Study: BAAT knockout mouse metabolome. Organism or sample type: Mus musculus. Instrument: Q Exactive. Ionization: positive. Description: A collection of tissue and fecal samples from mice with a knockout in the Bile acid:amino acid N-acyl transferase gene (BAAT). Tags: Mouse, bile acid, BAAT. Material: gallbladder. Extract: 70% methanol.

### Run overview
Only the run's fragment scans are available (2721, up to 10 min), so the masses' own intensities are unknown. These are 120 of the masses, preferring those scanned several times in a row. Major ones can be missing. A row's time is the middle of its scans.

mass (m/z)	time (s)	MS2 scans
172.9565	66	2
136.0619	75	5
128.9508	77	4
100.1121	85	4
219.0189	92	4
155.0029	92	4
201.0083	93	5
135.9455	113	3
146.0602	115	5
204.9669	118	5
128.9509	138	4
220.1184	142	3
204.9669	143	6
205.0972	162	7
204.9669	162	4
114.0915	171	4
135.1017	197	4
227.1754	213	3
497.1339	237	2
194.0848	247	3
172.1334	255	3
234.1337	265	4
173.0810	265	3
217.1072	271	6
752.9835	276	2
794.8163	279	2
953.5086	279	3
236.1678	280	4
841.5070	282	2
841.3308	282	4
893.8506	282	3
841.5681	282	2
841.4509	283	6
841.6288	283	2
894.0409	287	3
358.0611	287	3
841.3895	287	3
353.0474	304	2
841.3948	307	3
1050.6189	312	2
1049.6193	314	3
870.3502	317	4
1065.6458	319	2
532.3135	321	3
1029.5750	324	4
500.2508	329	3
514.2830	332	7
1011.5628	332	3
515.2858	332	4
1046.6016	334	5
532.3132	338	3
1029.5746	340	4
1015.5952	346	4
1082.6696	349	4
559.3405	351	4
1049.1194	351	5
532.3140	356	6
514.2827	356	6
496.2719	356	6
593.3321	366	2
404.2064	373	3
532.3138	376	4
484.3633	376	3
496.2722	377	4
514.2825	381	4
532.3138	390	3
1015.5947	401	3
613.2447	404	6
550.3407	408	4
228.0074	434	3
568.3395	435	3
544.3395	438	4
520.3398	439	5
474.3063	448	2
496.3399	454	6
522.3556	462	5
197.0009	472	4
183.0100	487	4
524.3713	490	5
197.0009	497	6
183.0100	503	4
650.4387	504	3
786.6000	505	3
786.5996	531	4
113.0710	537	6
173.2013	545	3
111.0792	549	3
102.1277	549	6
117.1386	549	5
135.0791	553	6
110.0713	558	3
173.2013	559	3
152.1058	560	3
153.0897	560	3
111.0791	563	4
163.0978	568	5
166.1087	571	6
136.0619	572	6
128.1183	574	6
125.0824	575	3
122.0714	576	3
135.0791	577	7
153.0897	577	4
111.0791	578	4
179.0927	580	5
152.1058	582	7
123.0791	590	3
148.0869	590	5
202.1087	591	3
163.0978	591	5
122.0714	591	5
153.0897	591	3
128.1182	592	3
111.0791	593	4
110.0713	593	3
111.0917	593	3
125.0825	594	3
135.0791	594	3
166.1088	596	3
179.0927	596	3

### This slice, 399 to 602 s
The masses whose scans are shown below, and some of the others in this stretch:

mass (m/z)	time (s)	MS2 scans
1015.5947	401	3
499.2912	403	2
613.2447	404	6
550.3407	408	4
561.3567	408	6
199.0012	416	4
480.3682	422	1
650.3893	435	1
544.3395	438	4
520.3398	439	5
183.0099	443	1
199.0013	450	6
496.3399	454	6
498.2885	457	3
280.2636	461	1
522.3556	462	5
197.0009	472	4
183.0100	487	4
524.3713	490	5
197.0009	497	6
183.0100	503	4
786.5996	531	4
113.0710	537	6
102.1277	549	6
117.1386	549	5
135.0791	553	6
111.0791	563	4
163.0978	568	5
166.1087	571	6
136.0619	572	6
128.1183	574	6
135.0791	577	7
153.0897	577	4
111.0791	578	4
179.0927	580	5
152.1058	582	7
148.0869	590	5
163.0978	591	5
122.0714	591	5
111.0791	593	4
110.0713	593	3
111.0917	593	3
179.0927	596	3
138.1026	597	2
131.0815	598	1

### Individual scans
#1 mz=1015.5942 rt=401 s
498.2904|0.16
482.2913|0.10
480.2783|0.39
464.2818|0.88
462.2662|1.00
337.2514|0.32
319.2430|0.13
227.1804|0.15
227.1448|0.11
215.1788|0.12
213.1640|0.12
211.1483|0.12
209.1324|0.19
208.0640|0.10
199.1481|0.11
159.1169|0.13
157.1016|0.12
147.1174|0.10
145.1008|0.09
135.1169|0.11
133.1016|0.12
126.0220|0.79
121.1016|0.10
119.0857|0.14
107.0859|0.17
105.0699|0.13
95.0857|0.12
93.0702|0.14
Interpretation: Small ions: 159.1169 C12H15+, 157.1016 C12H13+, 145.1008 C11H13+, 135.1169 C10H15+, 133.1016 C10H13+, 121.1016 C9H13+, 119.0857 C9H11+, 107.0859 C8H11+, 105.0699 C8H9+, 95.0857 C7H11+, 93.0702 C7H9+.

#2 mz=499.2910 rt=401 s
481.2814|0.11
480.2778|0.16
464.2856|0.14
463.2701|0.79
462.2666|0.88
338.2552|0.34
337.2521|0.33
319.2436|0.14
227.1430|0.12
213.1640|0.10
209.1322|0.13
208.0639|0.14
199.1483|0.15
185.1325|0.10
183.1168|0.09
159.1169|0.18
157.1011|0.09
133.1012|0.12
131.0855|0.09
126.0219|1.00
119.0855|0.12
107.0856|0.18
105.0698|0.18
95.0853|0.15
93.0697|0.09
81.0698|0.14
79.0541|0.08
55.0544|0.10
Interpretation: Precursor loses H2O to 481.2814, 2 H2O to 463.2701. Small ions: 159.1169 C12H15+, 157.1011 C12H13+, 133.1012 C10H13+, 131.0855 C10H11+, 119.0855 C9H11+, 107.0856 C8H11+, 105.0698 C8H9+, 95.0853 C7H11+, 93.0697 C7H9+, 81.0698 C6H9+, 79.0541 C6H7+, 55.0544 C4H7+.

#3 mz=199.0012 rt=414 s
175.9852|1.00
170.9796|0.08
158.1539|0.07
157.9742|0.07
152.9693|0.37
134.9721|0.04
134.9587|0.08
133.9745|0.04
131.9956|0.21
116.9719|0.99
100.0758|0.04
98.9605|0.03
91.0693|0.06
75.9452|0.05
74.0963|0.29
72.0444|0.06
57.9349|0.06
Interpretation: Reads as inorganic or metal-containing ion. Estimated probability 0.80.

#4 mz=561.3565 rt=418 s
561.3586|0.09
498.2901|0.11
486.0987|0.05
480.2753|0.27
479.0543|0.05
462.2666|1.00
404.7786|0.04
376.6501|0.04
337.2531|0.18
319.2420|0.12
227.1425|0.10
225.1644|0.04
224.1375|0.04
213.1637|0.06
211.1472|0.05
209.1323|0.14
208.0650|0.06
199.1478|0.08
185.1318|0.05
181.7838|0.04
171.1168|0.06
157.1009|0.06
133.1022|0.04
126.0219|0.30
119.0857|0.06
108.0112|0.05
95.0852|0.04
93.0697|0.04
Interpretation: C28H53N2O7S+; most likely C28H49NO7S as [M+NH4]+. No structure assigned. Estimated probability 0.82.
Structure candidates for C28H49NO7S [M+NH4]+, most likely first: CCOC1CCC2(C)C(C1)CC(O)C1C2CC(O)C2(C)C(C(C)CCC(=O)NCCS(=O)(=O)O)CCC12 (in silico) (0.07); CCOC1CC2CC(O)CCC2(C)C2CC(O)C3(C)C(C(C)CCC(=O)NCCS(=O)(=O)O)CCC3C12 (in silico) (0.06); something else (0.87)
Peak assignments: 561.3586: precursor; 462.2666: C26H40NO4S+; 319.2420: C16H35N2O2S+; 227.1425: C16H19O+; 213.1637: C16H21+; 211.1472: C16H19+; 199.1478: C15H19+; 185.1318: C14H17+; 171.1168: C13H15+; 157.1009: C12H13+; 126.0219: C2H8NO3S+; 119.0857: C9H11+; 108.0112: C2H6NO2S+; 93.0697: C7H9+

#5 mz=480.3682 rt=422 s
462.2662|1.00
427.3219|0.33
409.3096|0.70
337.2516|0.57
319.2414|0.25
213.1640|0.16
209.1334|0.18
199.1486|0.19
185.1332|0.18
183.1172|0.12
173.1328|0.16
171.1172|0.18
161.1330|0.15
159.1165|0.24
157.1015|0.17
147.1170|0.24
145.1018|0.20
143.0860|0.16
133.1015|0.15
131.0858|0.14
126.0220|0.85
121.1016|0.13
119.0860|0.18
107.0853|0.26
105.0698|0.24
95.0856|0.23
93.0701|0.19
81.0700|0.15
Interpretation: C28H50NO5+; most likely C28H46O5 as [M+NH4]+. No structure assigned. Estimated probability 0.89.
Structure candidates for C28H46O5 [M+NH4]+, most likely first: Methyl-3,7,12-trihydroxycholest-24-ene-26-oate, COC(=O)C(C)=CCCC(C)C1CCC2C3C(O)CC4CC(O)CCC4(C)C3CC(O)C12C (0.08); CC(CCC(=O)OCC=CCO)C1CCC2C3CCC4CC(O)CCC4(C)C3CC(O)C12C (0.03); C=CC(C)OC(=O)CCC(C)C1CCC2C3C(O)CC4CC(O)CCC4(C)C3CC(O)C12C (in silico) (0.03); something else (0.86)
Peak assignments: 427.3219: C28H43O3+ (loss of 2 H2O + NH3); 409.3096: C28H41O2+; 213.1640: C16H21+; 209.1334: C16H17+; 199.1486: C15H19+; 185.1332: C14H17+; 183.1172: C14H15+; 173.1328: C13H17+; 171.1172: C13H15+; 161.1330: C12H17+; 159.1165: C12H15+; 157.1015: C12H13+; 147.1170: C11H15+; 145.1018: C11H13+; 143.0860: C11H11+; 133.1015: C10H13+; 131.0858: C10H11+; 121.1016: C9H13+; 119.0860: C9H11+; 107.0853: C8H11+; 105.0698: C8H9+; 95.0856: C7H11+; 93.0701: C7H9+; 81.0700: C6H9+

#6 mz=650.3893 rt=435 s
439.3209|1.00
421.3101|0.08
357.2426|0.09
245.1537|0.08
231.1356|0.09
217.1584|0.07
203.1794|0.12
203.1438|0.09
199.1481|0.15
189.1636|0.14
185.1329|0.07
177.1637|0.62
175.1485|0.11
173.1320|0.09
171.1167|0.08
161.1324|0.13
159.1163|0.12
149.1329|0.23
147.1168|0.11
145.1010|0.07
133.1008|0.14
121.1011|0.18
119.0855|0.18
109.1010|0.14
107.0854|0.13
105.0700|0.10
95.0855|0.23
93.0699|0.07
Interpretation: C35H56NO10+; most likely C35H52O10 as [M+NH4]+. No structure assigned. Estimated probability 0.90.
Peak assignments: 439.3209: C29H43O3+; 421.3101: C29H41O2+; 357.2426: C23H33O3+; 245.1537: C16H21O2+; 217.1584: C15H21O+; 203.1794: C15H23+; 203.1438: C14H19O+; 199.1481: C15H19+; 189.1636: C14H21+; 185.1329: C14H17+; 177.1637: C13H21+; 175.1485: C13H19+; 173.1320: C13H17+; 171.1167: C13H15+; 161.1324: C12H17+; 159.1163: C12H15+; 149.1329: C11H17+; 147.1168: C11H15+; 145.1010: C11H13+; 133.1008: C10H13+; 121.1011: C9H13+; 119.0855: C9H11+; 109.1010: C8H13+; 107.0854: C8H11+; 105.0700: C8H9+; 95.0855: C7H11+; 93.0699: C7H9+

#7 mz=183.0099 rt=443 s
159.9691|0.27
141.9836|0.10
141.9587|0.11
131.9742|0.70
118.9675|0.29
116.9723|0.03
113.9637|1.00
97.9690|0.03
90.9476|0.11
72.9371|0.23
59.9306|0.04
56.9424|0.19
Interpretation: Reads as inorganic or metal-containing ion. Estimated probability 0.80.

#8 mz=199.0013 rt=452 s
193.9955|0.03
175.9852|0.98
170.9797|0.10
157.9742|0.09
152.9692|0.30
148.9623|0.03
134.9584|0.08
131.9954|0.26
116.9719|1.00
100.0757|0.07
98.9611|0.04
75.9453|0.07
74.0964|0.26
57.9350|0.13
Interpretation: Reads as inorganic or metal-containing ion. Estimated probability 0.80.

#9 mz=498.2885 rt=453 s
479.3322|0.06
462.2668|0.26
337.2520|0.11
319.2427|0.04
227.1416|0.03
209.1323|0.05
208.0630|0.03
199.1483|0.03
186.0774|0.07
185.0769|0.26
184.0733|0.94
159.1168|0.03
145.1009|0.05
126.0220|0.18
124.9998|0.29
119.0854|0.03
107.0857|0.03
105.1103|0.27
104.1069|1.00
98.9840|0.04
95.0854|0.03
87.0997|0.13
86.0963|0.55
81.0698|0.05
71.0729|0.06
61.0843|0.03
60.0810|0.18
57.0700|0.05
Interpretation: Precursor loses 2 H2O to 462.2668. Small ions: 104.1069 C5H14NO+, 86.0963 C5H12N+, 60.0810 C3H10N+, 57.0700 C4H9+. Possible markers: 104.1069 (choline).

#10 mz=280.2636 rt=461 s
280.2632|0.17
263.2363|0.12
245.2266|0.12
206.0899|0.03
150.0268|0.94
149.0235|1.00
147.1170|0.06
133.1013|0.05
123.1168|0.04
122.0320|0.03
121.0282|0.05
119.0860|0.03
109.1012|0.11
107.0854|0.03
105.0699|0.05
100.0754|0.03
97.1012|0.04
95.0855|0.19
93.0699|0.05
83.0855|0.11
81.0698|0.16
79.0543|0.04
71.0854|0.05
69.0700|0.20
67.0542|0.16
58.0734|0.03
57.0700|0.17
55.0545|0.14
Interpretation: Ion formula probably C18H34NO+. Some main peaks are unassigned, so the spectrum may be mixed.

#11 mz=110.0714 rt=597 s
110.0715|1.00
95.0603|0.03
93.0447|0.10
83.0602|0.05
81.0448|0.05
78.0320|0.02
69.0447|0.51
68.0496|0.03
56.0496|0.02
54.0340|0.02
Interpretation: Composition C5H8N3+; not identified further. Estimated probability 1.00.
Peak assignments: 110.0715: precursor; 93.0447: C5H5N2+ (loss of NH3); 83.0602: C4H7N2+ (loss of HCN); 81.0448: C4H5N2+ (loss of CH3N); 69.0447: C3H5N2+ (loss of C2H3N); 68.0496: C4H6N+ (loss of CH2N2); 54.0340: C3H4N+ (loss of C2H4N2)

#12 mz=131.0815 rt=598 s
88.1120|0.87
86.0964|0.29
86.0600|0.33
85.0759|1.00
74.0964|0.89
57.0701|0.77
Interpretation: C5H11N2O2+; most likely C5H10N2O2 as [M+H]+. No structure assigned. Estimated probability 0.90.
Peak assignments: 86.0600: C4H8NO+ (loss of CH3NO); 85.0759: C4H9N2+ (loss of CH2O2); 57.0701: C4H9+ (loss of CH2N2O2)

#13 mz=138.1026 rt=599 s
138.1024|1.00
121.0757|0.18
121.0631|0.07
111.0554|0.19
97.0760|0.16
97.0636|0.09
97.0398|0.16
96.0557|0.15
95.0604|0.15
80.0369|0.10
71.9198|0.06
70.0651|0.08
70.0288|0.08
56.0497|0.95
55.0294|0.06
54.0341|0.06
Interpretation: C7H12N3+; most likely C7H11N3 as [M+H]+. No structure assigned. Estimated probability 0.71.
Peak assignments: 138.1024: precursor; 121.0757: C7H9N2+ (loss of NH3); 97.0760: C5H9N2+ (loss of C2H3N); 96.0557: C4H6N3+ (loss of C3H6); 95.0604: C5H7N2+ (loss of C2H5N); 80.0369: C4H4N2+•; 70.0651: C4H8N+ (loss of C3H4N2); 56.0497: C3H6N+ (loss of C4H6N2); 55.0294: C2H3N2+ (loss of C5H9N); 54.0341: C3H4N+ (loss of C4H8N2)

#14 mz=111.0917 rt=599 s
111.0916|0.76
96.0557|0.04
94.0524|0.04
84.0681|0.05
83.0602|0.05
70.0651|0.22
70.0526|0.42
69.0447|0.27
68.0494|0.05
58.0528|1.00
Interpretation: Composition C6H11N2+; not identified further. Estimated probability 1.00.
Peak assignments: 111.0916: precursor; 83.0602: C4H7N2+ (loss of C2H4); 70.0651: C4H8N+ (loss of C2H3N); 69.0447: C3H5N2+ (loss of C3H6); 68.0494: C4H6N+ (loss of C2H5N)

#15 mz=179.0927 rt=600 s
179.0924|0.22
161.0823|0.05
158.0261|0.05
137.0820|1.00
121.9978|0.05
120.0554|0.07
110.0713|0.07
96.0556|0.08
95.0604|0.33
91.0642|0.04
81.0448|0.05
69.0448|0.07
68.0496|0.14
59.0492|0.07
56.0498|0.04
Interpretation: Composition C8H11N4O+; not identified further. Estimated probability 1.00.
Peak assignments: 179.0924: precursor; 161.0823: C8H9N4+ (loss of H2O); 137.0820: C6H9N4+ (loss of C2H2O); 120.0554: C6H6N3+ (loss of C2H5NO); 110.0713: C5H8N3+ (loss of C3H3NO); 96.0556: C4H6N3+ (loss of C4H5NO); 95.0604: C5H7N2+ (loss of C3H4N2O); 81.0448: C4H5N2+ (loss of C4H6N2O); 69.0448: C3H5N2+ (loss of C5H6N2O); 68.0496: C4H6N+ (loss of C4H5N3O); 59.0492: C3H7O+ (loss of C5H4N4)

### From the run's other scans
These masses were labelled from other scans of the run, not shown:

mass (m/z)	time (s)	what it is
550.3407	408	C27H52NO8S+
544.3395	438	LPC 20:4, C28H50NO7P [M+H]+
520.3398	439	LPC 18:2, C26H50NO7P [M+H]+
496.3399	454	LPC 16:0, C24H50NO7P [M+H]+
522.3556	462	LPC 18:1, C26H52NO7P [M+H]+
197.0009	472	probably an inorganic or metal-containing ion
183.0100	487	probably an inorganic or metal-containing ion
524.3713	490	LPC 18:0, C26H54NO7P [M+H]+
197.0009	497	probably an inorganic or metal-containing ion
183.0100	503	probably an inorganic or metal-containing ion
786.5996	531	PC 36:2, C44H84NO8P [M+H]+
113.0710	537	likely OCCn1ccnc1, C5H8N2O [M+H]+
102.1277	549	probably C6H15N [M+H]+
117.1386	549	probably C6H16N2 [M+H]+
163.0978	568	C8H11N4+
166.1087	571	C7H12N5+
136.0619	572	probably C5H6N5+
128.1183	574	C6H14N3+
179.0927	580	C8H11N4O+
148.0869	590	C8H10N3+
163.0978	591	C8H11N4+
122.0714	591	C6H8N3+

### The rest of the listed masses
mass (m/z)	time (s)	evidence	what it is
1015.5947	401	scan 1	unassigned
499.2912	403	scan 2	unassigned
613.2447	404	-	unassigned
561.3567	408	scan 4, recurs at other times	probably C28H49NO7S [M+NH4]+ (perhaps background, or a peak's tail)
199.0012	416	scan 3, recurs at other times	probably an inorganic or metal-containing ion (perhaps background, or a peak's tail)
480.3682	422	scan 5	probably C28H46O5 [M+NH4]+
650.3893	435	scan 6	probably C35H52O10 [M+NH4]+
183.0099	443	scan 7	probably an inorganic or metal-containing ion
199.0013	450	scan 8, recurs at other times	probably an inorganic or metal-containing ion (perhaps background, or a peak's tail)
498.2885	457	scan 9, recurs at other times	unassigned (perhaps background, or a peak's tail)
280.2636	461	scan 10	tentatively C18H34NO+ (the spectrum may be mixed)
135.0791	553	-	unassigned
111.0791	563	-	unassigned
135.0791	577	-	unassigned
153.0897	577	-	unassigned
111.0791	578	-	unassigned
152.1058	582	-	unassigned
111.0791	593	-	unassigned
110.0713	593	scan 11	C5H8N3+
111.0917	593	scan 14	C6H11N2+
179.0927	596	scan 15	C8H11N4O+
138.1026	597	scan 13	probably C7H11N3 [M+H]+
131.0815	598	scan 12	probably C5H10N2O2 [M+H]+